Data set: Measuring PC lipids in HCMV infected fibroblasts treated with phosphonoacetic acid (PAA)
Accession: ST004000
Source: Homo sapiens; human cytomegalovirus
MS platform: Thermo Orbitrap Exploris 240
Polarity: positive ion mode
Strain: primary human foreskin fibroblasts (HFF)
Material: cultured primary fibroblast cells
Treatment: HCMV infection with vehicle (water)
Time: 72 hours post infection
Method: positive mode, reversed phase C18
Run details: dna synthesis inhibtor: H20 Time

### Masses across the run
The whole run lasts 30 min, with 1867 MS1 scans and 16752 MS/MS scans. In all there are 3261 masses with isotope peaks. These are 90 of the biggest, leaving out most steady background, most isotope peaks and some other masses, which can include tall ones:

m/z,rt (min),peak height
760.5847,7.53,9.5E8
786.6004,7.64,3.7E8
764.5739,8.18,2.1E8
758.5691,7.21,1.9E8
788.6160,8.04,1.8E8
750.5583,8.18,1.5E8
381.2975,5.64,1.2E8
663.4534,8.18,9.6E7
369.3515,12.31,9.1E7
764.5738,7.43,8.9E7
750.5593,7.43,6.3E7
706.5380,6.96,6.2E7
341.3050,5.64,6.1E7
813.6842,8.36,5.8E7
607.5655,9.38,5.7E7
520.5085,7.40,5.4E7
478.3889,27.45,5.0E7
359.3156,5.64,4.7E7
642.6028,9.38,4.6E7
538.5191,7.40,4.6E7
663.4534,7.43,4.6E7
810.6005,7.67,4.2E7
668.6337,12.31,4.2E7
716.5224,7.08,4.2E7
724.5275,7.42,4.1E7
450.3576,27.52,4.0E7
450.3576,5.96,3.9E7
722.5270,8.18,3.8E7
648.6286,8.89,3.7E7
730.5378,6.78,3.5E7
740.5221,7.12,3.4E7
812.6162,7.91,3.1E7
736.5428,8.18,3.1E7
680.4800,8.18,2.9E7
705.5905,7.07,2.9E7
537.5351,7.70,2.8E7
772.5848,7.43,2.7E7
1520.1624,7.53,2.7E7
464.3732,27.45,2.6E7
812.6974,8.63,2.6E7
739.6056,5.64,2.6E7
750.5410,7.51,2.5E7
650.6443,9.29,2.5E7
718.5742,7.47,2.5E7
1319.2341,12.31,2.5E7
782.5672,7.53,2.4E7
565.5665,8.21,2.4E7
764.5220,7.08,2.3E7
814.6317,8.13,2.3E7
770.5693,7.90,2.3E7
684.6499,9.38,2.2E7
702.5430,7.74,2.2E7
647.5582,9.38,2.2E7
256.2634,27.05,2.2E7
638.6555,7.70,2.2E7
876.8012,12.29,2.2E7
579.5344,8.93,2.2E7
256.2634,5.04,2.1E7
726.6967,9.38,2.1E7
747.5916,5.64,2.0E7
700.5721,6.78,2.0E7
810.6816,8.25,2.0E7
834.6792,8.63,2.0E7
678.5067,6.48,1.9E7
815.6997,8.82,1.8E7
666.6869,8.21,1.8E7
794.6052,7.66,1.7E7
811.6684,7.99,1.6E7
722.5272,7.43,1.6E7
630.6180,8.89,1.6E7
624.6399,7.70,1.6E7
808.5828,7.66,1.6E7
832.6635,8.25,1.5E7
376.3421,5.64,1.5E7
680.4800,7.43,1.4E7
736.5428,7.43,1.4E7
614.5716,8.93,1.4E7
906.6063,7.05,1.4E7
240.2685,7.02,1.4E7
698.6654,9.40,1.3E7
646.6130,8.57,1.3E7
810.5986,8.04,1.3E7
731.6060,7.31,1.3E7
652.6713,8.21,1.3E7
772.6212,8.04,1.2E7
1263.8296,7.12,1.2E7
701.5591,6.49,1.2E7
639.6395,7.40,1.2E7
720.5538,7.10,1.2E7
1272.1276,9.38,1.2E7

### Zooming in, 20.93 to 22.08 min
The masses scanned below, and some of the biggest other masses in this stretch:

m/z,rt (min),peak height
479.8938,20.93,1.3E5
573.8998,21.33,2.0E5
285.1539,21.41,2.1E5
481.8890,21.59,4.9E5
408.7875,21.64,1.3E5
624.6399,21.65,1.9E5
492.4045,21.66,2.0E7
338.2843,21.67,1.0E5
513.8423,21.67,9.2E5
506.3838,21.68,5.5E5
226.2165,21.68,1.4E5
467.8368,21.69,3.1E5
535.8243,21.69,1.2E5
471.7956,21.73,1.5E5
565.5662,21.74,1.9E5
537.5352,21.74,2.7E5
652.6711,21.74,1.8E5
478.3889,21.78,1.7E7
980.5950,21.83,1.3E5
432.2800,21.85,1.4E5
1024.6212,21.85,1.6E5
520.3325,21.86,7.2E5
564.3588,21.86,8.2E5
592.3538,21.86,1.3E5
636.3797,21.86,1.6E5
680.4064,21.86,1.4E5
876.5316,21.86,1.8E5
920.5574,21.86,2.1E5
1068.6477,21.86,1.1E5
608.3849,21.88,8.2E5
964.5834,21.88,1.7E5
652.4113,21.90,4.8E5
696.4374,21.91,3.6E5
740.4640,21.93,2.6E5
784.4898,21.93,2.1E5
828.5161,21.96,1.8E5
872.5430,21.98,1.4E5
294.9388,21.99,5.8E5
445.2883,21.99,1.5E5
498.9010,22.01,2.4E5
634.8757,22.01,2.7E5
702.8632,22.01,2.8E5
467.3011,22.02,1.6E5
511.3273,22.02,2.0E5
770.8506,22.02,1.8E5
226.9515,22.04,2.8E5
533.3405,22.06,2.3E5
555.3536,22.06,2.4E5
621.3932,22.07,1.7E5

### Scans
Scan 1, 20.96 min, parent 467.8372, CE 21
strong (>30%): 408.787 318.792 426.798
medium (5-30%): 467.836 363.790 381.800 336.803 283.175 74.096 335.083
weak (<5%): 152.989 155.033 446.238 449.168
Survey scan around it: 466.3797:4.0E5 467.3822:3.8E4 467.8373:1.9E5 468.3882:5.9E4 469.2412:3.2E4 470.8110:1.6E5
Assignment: Likely inorganic or metal-containing ion.

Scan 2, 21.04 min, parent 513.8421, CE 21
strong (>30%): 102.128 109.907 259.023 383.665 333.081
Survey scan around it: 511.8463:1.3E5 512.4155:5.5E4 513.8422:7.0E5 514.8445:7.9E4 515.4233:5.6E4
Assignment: Likely inorganic or metal-containing ion. This scan alone may not settle the call.

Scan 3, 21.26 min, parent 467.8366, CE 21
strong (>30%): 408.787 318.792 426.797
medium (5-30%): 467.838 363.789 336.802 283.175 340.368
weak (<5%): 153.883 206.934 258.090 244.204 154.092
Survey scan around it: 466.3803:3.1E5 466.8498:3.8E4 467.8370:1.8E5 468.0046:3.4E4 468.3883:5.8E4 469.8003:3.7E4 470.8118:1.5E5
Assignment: Likely inorganic or metal-containing ion.

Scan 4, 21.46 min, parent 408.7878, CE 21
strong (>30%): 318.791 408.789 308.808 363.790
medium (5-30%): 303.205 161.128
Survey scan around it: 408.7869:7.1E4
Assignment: Likely inorganic or metal-containing ion.

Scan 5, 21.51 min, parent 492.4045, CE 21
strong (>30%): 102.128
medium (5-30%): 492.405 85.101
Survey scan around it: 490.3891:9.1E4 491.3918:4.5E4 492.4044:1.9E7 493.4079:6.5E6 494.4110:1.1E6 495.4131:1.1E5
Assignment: [M+H]+ of C30H53NO4; best candidate, uncertain: CCCCCCNC(=O)CCC(C)C1CCC2C3C(O)CC4CC(O)CCC4(C)C3CC(O)C12C.
Fragment ions:
  492.405 = C30H54NO4+ (precursor)
  102.128 = C6H16N+
  85.101 = C6H13+
Candidates for C30H53NO4 [M+H]+, with the chance of each:
  CCCCCCNC(=O)CCC(C)C1CCC2C3C(O)CC4CC(O)CCC4(C)C3CC(O)C12C, p=51%
  CCCCCCNC(=O)CCC(C)C1CCC2C3C(O)C(O)C4CC(O)CCC4(C)C3CCC12C (in silico), p=4%
  not listed, p=45%

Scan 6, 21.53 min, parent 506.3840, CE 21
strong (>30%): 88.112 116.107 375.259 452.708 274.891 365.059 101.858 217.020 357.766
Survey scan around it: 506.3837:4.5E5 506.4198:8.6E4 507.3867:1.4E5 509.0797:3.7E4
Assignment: Composition C30H52NO5+; not identified further. Some main peaks are unassigned, so the spectrum may be mixed.

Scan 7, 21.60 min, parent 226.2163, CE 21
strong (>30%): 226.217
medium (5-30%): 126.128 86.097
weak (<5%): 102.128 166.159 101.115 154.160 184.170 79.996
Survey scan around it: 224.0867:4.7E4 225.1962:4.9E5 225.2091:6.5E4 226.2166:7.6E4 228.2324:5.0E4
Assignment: Best ion formula, uncertain: C14H28NO+.
Fragment ions:
  226.217 = C14H28NO+ (precursor)
  184.170 = C11H22NO+
  166.159 = C11H20N+
  154.160 = C10H20N+
  126.128 = C8H16N+
  102.128 = C6H16N+
  86.097 = C5H12N+

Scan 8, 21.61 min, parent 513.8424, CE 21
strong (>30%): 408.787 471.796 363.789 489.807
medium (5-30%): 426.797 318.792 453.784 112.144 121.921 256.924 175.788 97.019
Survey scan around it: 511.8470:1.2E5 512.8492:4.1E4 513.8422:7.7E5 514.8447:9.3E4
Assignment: Likely inorganic or metal-containing ion.

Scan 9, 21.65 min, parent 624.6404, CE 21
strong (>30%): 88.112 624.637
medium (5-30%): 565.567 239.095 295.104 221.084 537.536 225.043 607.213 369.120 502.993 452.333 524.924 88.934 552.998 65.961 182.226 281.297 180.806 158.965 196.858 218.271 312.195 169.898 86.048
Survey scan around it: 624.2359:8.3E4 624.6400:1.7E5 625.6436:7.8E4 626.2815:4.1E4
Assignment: Mass differences fit C3H9N to 565.567.

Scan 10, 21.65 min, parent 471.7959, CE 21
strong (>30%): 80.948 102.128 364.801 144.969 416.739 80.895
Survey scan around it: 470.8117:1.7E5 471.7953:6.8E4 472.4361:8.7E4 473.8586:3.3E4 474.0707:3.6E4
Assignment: Likely inorganic or metal-containing ion. The spectrum may be mixed.

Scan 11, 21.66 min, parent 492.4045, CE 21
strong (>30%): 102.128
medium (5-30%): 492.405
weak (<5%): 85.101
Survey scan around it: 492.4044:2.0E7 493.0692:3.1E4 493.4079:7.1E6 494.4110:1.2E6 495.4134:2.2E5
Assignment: [M+H]+ of C30H53NO4; best candidate, uncertain: CCCCCCNC(=O)CCC(C)C1CCC2C3C(O)CC4CC(O)CCC4(C)C3CC(O)C12C.
Fragment ions:
  492.405 = C30H54NO4+ (precursor)
  102.128 = C6H16N+
  85.101 = C6H13+
Candidates for C30H53NO4 [M+H]+, with the chance of each:
  CCCCCCNC(=O)CCC(C)C1CCC2C3C(O)CC4CC(O)CCC4(C)C3CC(O)C12C, p=51%
  CCCCCCNC(=O)CCC(C)C1CCC2C3C(O)C(O)C4CC(O)CCC4(C)C3CCC12C (in silico), p=4%
  not listed, p=45%

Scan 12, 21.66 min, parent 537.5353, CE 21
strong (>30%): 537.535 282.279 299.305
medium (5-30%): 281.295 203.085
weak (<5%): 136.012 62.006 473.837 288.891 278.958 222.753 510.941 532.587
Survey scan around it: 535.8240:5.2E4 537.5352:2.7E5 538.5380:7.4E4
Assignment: [M+H]+ of C34H68N2O2; probably N-[2-(hexadecanoylamino)ethyl]hexadecanamide, CCCCCCCCCCCCCCCC(=O)NCCNC(=O)CCCCCCCCCCCCCCC or a near isomer. Likely class: Fatty Acyls.
Fragment ions:
  537.535 = C34H69N2O2+ (precursor)
  299.305 = C18H39N2O+
  282.279 = C18H36NO+
  281.295 = C18H37N2+

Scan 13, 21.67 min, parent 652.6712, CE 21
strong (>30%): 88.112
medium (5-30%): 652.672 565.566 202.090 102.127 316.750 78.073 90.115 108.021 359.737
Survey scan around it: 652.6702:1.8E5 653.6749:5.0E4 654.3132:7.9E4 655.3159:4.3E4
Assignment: Ranked ion formulas (unconfirmed): C41H86N3O2+ 0.28.

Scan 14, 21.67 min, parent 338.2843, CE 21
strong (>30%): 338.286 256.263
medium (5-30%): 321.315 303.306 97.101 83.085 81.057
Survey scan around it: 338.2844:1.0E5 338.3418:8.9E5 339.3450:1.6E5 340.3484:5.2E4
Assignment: Not annotated. The spectrum may be mixed.

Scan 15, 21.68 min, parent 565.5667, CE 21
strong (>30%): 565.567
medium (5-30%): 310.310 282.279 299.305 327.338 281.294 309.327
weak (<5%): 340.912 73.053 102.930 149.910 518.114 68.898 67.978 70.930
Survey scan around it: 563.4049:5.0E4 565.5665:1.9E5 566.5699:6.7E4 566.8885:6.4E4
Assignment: [M+H]+ of C36H72N2O2; probably N-[2-(hexadecanoylamino)ethyl]octadecanamide, CCCCCCCCCCCCCCCCCC(=O)NCCNC(=O)CCCCCCCCCCCCCCC or a near isomer.
Fragment ions:
  565.567 = C36H73N2O2+ (precursor)
  327.338 = C20H43N2O+
  310.310 = C20H40NO+
  309.327 = C20H41N2+
  299.305 = C18H39N2O+
  282.279 = C18H36NO+
  281.294 = C18H37N2+

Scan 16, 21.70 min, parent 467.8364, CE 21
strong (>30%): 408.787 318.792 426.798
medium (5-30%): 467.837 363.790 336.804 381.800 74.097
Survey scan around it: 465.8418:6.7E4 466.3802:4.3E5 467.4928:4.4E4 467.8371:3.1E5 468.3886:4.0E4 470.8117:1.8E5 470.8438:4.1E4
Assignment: Likely inorganic or metal-containing ion.

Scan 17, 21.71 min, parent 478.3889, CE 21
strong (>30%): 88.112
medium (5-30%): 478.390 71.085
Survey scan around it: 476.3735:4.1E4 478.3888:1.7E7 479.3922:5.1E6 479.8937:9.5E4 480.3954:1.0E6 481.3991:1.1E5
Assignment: Best ion formula, uncertain: C29H52NO4+. Likely class: Steroids and steroid derivatives.
Fragment ions:
  478.390 = C29H52NO4+ (precursor)
  88.112 = C5H14N+
  71.085 = C5H11+

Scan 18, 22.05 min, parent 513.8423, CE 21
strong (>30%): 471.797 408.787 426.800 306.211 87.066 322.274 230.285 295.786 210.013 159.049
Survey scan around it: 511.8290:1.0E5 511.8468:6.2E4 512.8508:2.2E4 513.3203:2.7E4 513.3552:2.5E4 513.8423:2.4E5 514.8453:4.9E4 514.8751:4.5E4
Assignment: Likely inorganic or metal-containing ion. This scan alone may not settle the call.

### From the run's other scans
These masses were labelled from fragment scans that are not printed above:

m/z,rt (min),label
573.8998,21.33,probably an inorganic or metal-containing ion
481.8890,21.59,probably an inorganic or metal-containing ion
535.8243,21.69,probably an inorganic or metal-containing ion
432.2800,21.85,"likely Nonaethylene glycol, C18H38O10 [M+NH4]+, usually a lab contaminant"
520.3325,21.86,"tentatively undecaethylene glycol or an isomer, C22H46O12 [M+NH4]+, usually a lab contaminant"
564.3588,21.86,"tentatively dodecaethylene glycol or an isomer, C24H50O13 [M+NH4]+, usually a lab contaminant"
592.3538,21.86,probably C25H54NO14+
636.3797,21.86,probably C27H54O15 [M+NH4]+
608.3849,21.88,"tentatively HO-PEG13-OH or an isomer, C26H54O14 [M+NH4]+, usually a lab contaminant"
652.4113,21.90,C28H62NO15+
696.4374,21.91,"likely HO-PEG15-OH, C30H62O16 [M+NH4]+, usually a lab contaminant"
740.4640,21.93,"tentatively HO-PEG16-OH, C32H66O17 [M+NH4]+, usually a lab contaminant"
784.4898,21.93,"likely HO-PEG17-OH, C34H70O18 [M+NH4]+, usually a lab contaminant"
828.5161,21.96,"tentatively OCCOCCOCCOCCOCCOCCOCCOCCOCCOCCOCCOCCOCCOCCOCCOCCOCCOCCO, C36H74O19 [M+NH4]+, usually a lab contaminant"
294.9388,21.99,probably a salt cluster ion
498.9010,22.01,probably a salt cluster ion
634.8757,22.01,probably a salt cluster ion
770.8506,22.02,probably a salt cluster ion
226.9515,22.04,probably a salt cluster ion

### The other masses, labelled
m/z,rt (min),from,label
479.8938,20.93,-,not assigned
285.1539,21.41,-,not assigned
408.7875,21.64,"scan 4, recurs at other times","probably an inorganic or metal-containing ion (perhaps background, or a peak's tail)"
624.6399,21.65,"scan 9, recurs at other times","not assigned (perhaps background, or a peak's tail)"
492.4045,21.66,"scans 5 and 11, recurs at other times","tentatively CCCCCCNC(=O)CCC(C)C1CCC2C3C(O)CC4CC(O)CCC4(C)C3CC(O)C12C, C30H53NO4 [M+H]+ (perhaps background, or a peak's tail)"
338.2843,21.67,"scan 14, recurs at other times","not assigned (perhaps background, or a peak's tail)"
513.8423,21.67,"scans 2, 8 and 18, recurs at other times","probably an inorganic or metal-containing ion (perhaps background, or a peak's tail)"
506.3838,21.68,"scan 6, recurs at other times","probably C30H52NO5+ (the spectrum may be mixed) (perhaps background, or a peak's tail)"
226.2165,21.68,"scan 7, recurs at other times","tentatively C14H28NO+ (perhaps background, or a peak's tail)"
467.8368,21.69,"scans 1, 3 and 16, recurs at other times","probably an inorganic or metal-containing ion (perhaps background, or a peak's tail)"
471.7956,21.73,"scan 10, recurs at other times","probably an inorganic or metal-containing ion (perhaps background, or a peak's tail)"
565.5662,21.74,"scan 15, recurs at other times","likely N-[2-(hexadecanoylamino)ethyl]octadecanamide or an isomer, C36H72N2O2 [M+H]+, usually a lab contaminant (perhaps background, or a peak's tail)"
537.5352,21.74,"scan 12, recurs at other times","likely N-[2-(hexadecanoylamino)ethyl]hexadecanamide or an isomer, C34H68N2O2 [M+H]+, usually a lab contaminant (perhaps background, or a peak's tail)"
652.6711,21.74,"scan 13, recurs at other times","not assigned (perhaps background, or a peak's tail)"
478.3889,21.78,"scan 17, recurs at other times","tentatively C29H52NO4+ (perhaps background, or a peak's tail)"
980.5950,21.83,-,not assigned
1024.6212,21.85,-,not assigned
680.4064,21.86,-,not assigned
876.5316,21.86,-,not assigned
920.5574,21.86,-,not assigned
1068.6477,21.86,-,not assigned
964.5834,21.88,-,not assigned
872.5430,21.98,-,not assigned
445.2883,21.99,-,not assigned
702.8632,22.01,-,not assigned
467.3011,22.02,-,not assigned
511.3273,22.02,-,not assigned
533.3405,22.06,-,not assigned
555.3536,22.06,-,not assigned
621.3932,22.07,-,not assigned